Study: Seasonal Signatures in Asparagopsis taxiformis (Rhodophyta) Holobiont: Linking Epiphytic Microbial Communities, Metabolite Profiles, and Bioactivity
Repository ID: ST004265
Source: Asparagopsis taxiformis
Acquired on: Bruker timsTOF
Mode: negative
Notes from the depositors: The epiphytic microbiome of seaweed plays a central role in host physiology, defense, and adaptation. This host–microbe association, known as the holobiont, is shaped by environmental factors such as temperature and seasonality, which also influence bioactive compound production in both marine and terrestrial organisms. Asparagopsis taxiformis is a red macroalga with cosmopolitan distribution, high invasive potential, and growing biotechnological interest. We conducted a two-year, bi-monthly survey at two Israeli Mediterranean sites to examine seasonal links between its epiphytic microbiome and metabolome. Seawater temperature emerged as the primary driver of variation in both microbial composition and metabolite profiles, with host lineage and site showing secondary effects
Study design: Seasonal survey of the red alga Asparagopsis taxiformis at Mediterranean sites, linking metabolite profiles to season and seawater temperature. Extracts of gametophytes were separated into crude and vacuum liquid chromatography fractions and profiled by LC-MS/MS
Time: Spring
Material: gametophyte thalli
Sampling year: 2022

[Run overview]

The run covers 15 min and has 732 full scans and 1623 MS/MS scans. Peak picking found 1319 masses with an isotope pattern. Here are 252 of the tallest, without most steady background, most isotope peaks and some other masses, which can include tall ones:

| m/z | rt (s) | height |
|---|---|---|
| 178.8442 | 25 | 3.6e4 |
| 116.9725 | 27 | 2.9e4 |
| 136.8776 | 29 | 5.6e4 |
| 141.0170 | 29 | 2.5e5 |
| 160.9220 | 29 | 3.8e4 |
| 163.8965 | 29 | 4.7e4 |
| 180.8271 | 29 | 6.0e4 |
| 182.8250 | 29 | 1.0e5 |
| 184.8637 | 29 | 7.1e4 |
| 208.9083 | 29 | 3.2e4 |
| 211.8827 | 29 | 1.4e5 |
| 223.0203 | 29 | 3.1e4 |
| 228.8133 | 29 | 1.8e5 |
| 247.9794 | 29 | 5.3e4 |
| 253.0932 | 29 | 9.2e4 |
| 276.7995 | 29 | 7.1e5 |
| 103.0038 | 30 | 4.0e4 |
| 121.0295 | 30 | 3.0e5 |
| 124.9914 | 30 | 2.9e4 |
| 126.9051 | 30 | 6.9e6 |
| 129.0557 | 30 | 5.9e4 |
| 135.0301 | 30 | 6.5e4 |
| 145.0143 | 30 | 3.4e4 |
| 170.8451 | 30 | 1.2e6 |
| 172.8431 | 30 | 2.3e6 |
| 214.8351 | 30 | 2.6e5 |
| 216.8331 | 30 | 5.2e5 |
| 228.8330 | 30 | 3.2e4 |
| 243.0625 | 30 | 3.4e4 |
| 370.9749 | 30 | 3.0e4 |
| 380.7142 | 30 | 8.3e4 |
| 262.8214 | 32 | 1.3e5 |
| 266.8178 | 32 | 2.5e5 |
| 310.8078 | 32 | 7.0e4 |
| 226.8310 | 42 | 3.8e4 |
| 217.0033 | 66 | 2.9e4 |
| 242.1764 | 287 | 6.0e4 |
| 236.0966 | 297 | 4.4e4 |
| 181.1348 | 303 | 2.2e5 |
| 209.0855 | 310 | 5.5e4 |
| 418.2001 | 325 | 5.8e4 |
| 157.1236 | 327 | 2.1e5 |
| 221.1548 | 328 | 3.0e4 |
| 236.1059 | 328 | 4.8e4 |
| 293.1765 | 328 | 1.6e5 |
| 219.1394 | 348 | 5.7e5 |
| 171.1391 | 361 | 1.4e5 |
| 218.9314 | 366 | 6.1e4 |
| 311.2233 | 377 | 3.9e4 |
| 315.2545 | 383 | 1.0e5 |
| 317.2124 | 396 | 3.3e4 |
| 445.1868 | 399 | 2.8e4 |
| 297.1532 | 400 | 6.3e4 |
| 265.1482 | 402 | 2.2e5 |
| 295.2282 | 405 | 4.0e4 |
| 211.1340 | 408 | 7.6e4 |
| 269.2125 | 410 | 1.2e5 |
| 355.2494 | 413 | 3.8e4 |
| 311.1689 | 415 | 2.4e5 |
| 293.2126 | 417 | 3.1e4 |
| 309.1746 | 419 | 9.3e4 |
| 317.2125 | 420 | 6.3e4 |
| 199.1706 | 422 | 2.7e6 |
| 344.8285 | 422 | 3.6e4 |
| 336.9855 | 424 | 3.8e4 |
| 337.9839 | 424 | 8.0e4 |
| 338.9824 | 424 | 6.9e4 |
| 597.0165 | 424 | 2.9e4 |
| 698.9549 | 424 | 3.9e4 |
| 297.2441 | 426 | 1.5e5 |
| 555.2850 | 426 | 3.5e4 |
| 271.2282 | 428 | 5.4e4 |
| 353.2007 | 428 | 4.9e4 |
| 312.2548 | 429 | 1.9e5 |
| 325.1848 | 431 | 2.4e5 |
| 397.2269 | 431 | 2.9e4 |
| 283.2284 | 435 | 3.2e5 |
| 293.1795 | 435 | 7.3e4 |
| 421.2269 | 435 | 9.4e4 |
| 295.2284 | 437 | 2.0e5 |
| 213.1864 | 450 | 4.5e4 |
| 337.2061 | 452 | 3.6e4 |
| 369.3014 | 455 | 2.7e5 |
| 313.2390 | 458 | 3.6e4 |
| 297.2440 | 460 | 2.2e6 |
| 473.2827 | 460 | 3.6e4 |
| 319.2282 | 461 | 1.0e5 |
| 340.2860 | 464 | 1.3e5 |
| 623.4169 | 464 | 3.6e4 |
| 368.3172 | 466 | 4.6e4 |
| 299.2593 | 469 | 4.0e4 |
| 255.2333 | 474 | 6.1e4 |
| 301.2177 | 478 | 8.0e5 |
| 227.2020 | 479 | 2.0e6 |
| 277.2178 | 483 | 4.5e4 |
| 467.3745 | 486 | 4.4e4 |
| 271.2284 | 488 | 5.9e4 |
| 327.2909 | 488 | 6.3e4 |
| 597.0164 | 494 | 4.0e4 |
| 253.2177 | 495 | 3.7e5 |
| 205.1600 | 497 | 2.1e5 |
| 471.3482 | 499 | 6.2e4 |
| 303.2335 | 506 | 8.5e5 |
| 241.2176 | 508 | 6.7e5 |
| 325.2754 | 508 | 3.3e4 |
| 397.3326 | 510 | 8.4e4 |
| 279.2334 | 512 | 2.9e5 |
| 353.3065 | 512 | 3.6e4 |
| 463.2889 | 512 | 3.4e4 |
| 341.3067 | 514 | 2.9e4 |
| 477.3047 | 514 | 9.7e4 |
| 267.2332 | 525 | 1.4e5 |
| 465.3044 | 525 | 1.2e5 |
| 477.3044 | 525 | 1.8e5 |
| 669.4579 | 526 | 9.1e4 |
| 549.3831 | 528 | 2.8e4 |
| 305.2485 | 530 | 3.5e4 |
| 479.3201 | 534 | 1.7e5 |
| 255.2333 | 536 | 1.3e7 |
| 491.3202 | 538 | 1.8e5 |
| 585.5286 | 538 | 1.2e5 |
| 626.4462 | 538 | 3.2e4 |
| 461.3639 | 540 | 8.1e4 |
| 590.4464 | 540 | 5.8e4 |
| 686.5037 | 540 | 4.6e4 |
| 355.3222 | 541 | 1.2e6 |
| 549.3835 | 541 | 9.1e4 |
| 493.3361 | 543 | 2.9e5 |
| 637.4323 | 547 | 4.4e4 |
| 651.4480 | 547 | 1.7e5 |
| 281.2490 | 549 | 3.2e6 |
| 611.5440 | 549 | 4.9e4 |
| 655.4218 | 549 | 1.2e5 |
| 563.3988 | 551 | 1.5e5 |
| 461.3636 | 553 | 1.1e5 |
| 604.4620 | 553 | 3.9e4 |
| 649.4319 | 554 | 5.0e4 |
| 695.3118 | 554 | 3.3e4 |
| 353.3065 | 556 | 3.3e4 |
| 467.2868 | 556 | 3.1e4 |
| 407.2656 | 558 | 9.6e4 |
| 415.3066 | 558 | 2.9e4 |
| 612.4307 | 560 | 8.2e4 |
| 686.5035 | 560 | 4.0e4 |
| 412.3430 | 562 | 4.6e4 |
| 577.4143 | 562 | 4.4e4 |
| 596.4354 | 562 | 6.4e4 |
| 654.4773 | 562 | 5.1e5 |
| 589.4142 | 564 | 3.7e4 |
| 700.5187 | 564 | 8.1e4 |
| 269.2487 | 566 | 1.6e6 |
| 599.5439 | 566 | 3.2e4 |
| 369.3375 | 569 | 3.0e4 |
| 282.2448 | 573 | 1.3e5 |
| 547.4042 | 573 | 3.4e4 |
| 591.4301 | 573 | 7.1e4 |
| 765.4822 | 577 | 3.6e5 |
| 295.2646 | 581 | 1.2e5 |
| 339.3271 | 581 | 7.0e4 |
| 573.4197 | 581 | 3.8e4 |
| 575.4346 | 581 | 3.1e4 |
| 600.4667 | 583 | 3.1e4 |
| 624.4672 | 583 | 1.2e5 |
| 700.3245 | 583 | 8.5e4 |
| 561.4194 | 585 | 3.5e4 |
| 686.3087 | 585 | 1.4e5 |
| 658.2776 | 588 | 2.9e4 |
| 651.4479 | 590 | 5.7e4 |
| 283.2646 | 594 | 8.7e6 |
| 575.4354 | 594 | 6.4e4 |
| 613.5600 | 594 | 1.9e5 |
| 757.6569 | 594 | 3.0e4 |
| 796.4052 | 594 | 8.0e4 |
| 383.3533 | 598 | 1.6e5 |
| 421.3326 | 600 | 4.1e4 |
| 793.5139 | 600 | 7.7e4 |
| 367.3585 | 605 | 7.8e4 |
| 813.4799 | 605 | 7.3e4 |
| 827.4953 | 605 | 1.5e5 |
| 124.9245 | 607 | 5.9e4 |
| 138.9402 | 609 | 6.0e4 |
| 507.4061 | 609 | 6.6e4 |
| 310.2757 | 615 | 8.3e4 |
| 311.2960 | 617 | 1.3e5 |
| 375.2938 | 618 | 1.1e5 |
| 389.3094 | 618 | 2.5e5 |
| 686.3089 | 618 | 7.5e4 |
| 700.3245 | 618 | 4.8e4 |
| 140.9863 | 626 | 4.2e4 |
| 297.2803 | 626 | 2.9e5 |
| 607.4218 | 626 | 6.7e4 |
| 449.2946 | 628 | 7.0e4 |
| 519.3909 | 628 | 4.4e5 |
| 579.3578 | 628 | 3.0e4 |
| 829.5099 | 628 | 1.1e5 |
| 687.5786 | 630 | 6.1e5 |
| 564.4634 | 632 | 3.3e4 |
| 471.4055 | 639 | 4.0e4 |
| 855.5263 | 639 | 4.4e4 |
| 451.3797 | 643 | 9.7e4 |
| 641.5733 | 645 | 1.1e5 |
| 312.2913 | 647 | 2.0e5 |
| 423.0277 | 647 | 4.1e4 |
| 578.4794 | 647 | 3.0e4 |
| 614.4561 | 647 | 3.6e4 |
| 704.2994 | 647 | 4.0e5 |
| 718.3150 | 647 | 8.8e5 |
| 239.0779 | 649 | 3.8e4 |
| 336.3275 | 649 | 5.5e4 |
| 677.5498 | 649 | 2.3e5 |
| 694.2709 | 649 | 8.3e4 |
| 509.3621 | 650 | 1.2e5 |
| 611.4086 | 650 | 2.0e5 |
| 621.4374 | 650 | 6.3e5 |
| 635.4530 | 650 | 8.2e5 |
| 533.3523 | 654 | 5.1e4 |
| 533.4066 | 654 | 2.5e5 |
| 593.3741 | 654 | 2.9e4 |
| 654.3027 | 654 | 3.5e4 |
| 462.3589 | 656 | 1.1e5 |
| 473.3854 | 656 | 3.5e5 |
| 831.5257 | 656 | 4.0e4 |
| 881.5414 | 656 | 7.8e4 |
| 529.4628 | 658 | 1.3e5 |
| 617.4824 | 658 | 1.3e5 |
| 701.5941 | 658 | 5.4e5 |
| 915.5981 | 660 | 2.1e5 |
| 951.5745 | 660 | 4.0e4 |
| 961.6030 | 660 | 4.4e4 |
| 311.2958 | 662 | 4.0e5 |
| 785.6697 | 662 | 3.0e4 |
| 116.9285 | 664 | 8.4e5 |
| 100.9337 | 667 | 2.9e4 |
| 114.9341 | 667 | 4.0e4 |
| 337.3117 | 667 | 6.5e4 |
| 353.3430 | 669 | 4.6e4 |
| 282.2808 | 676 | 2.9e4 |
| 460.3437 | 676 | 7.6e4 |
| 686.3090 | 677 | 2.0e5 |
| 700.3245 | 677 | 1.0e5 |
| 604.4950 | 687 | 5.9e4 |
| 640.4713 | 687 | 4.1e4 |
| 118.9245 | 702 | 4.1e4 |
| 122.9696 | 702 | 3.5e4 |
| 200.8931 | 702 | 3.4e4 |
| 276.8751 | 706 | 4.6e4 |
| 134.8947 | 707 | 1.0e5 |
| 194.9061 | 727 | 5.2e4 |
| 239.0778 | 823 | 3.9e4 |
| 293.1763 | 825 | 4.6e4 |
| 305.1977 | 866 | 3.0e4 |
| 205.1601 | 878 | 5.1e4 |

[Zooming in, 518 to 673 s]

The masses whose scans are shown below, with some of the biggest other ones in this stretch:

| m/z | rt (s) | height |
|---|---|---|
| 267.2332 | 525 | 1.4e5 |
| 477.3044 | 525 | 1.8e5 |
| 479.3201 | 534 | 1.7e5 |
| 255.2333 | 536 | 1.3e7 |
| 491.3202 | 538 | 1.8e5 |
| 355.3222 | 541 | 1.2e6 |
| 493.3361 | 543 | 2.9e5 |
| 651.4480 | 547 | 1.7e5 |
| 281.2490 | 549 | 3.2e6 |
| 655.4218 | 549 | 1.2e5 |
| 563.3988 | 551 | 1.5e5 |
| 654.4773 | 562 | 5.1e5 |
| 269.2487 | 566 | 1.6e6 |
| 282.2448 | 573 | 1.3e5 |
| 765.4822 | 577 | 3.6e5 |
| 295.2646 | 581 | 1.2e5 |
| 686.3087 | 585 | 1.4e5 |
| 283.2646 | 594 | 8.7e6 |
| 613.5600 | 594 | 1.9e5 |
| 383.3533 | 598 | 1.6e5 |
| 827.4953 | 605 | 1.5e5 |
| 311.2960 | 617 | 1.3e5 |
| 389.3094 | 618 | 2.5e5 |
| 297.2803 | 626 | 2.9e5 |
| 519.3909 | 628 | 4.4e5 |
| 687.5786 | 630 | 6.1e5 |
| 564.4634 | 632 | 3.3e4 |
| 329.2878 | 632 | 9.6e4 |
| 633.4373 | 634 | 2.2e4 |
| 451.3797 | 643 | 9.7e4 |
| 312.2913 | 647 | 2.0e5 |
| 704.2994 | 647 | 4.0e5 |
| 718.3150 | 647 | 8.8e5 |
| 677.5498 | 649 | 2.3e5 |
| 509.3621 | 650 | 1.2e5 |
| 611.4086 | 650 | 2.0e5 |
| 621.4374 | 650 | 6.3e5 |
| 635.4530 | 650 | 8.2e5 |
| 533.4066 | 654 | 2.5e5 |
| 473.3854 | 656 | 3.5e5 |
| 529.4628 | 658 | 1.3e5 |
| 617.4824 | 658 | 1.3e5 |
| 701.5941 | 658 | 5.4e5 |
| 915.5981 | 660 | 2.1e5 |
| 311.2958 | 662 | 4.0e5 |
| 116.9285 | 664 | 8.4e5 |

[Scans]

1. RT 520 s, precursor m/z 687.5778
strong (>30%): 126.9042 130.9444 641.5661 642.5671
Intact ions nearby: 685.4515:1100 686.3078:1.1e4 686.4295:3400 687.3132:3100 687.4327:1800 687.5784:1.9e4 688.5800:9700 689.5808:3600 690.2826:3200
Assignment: Tentative composition C40H79O8-. This scan alone may not settle the call.

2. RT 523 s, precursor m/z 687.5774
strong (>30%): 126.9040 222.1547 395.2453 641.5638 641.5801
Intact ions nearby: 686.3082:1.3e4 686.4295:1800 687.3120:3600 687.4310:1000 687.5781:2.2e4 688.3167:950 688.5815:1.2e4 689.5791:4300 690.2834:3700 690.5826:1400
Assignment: Tentative composition C40H79O8-. This scan alone may not settle the call.

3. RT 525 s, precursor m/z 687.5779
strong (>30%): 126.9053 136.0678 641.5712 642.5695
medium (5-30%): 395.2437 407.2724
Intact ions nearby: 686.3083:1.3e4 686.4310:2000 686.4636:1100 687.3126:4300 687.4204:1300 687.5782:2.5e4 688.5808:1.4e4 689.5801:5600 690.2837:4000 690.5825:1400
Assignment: Tentative composition C40H79O8-. This scan alone may not settle the call. Much of the strong signal is not assigned to this ion.

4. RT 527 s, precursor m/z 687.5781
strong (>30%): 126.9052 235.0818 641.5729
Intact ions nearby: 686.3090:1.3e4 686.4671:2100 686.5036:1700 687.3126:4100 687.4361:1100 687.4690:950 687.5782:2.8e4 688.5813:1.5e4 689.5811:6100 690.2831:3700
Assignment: Tentative composition C40H79O8-.
Peak assignments: 641.5729: C39H77O6- loss of CH2O2; 235.0818: C9H15O7-

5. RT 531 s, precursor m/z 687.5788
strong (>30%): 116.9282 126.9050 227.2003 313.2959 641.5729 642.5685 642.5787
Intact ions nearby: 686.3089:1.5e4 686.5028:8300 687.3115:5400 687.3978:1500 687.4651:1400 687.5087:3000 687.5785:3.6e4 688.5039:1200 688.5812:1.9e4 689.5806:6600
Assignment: Reads as inorganic or metal-containing ion.

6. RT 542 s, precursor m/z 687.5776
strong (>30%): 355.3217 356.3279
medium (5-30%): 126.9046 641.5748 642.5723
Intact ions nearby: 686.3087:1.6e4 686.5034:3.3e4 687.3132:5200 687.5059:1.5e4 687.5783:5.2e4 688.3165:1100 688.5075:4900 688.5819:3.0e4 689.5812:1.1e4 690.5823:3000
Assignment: Tentative composition C40H79O8-.
Peak assignments: 641.5748: C39H77O6- loss of CH2O2; 355.3217: C22H43O3-

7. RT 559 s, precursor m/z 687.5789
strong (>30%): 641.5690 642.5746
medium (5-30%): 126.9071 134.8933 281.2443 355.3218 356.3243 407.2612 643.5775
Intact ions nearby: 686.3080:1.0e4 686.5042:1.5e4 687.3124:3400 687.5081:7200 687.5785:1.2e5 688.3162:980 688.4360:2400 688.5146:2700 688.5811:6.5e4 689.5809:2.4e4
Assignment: Reads as inorganic or metal-containing ion.

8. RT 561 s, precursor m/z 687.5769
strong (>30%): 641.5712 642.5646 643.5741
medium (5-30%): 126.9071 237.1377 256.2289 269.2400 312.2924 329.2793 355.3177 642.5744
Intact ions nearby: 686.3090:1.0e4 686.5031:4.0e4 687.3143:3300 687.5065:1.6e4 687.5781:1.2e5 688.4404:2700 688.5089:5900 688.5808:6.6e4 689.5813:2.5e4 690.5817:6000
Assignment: Reads as inorganic or metal-containing ion.

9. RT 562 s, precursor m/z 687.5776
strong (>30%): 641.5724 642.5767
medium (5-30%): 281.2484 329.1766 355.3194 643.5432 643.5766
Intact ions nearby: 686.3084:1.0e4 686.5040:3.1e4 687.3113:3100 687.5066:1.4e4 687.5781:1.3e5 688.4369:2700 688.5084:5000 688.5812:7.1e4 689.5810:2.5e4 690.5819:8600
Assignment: Reads as inorganic or metal-containing ion.

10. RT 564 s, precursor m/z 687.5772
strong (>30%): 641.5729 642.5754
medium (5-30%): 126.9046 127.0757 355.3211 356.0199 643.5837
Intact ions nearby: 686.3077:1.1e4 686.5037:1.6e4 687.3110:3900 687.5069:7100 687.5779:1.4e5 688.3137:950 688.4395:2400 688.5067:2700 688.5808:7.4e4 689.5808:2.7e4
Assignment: Reads as inorganic or metal-containing ion.

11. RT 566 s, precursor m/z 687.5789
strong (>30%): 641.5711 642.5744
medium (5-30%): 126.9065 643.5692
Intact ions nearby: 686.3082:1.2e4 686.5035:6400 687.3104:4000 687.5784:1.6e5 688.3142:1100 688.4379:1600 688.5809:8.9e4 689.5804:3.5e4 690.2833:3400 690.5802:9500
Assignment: Tentative composition C40H79O8-. This scan alone may not settle the call.
Peak assignments: 641.5711: C39H77O6- loss of CH2O2

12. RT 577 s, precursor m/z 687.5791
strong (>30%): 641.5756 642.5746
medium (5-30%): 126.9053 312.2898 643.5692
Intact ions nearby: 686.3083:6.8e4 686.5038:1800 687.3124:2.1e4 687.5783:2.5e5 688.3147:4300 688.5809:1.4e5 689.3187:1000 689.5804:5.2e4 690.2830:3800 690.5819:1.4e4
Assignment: Tentative composition C40H79O8-. This scan alone may not settle the call.

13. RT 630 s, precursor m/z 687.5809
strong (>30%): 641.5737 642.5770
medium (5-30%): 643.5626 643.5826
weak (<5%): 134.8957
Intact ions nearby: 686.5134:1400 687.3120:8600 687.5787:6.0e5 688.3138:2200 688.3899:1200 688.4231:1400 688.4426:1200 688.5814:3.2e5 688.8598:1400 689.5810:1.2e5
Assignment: Reads as inorganic or metal-containing ion.

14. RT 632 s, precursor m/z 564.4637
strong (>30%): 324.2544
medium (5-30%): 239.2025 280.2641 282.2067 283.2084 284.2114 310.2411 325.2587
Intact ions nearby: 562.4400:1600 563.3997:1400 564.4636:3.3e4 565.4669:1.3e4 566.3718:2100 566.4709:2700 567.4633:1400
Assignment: Likely formula C34H63NO5 ([M-H]-, ion C34H62NO5-).
Ranked candidates for C34H63NO5 [M-H]-: CC(C)CCCCCCCC=CCCC(=O)OC(CCCCCCCCCCCC(C)C)CC(=O)NCC(=O)O 0.30; CCCCCC=CCCCCCCCC(=O)OC(CCCCCCCC)CCCCCCCC(=O)NCC(=O)O 0.27; not listed 0.43
Peak assignments: 324.2544: C19H34NO3-; 282.2067: C16H28NO3-; 280.2641: C18H34NO-; 239.2025: C15H27O2-

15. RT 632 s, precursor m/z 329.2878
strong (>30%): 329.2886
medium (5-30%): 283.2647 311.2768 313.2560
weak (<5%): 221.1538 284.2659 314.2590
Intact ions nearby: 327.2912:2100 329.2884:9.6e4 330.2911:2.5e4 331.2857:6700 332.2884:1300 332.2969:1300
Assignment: Tentative composition C20H41OS-. This scan alone may not settle the call.

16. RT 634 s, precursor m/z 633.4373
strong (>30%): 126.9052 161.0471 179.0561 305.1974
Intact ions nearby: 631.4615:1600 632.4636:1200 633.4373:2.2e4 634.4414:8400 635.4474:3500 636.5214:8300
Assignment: Composition C37H61O8-; not identified further.
Peak assignments: 305.1974: C15H29O6-; 179.0561: C6H11O6-

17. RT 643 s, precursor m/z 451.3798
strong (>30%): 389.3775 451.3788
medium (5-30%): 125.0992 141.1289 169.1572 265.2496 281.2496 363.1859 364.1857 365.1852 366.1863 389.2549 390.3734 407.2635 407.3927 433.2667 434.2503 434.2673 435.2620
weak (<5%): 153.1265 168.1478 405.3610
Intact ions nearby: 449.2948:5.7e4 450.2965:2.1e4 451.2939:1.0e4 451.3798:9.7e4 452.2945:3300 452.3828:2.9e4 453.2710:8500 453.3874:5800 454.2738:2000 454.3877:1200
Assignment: Tentative composition C28H51O4-.

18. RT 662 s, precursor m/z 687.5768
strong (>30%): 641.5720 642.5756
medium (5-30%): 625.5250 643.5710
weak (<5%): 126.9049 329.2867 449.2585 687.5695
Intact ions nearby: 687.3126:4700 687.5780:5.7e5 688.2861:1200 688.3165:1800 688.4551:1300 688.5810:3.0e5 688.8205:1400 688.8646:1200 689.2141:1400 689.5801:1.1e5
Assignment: Reads as inorganic or metal-containing ion.

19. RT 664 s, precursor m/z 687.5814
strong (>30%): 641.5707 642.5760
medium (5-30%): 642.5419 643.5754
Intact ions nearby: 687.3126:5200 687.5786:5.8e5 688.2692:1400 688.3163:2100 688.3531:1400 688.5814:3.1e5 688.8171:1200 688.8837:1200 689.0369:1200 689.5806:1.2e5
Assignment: Reads as inorganic or metal-containing ion.

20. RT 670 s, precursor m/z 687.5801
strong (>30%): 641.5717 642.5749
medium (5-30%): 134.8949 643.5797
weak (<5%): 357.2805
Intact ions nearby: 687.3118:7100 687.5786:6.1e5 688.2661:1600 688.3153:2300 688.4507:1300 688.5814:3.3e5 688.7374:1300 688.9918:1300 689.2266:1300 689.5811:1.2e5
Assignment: Reads as inorganic or metal-containing ion.

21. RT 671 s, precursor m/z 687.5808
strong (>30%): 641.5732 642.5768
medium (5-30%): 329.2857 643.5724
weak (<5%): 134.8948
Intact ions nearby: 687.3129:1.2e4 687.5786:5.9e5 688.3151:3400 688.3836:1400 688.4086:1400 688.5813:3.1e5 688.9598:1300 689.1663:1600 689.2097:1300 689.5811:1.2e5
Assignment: Reads as inorganic or metal-containing ion.

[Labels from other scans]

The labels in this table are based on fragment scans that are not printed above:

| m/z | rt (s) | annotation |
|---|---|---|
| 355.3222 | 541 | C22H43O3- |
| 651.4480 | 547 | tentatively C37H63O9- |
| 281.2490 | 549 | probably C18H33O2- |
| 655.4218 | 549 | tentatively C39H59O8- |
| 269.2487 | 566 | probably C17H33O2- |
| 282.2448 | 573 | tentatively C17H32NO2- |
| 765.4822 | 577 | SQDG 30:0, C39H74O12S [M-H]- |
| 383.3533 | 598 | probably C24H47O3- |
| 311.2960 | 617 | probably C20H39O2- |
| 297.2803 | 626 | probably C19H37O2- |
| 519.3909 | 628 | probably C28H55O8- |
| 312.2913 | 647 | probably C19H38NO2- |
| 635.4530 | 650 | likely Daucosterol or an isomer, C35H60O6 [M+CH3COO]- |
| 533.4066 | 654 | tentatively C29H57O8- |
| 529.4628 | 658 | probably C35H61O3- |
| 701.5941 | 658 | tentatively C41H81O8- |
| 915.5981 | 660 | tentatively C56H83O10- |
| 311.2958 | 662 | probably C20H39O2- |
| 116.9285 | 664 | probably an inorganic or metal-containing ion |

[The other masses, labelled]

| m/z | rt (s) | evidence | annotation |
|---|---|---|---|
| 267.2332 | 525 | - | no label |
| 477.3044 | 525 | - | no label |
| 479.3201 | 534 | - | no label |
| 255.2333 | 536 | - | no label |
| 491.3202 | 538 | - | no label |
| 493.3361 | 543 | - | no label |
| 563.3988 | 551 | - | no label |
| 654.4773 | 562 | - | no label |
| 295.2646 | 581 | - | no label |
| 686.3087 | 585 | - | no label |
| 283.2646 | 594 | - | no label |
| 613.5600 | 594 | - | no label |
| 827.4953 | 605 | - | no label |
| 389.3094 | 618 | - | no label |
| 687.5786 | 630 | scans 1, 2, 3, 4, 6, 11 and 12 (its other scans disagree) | tentatively C40H79O8- |
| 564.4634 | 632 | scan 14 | probably C34H63NO5 [M-H]- |
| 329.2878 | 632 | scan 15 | tentatively C20H41OS- |
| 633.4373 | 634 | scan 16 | C37H61O8- |
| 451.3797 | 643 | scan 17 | tentatively C28H51O4- |
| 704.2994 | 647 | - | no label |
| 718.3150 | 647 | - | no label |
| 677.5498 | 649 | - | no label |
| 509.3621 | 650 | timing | probably [M+Cl]- of the molecule that gives 533.4066 (tentatively C27H54O6) |
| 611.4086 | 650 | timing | probably [M+Cl]- of the molecule that gives 635.4530 (likely Daucosterol or an isomer) |
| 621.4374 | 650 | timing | probably [M+HCOO]- of the molecule that gives 635.4530 (likely Daucosterol or an isomer) |
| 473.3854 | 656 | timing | probably [M-H]- of the molecule that gives 533.4066 (tentatively C27H54O6) |
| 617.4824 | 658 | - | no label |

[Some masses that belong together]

- At 650 s, 3 masses probably come from one molecule, likely Daucosterol or an isomer (C35H60O6): 635.4530 [M+CH3COO]-, 621.4374 [M+HCOO]- and 611.4086 [M+Cl]-.
- At 654 s, 3 masses probably come from one molecule, C27H54O6: 533.4066 [M+CH3COO]-, 473.3854 [M-H]- and 509.3621 [M+Cl]-.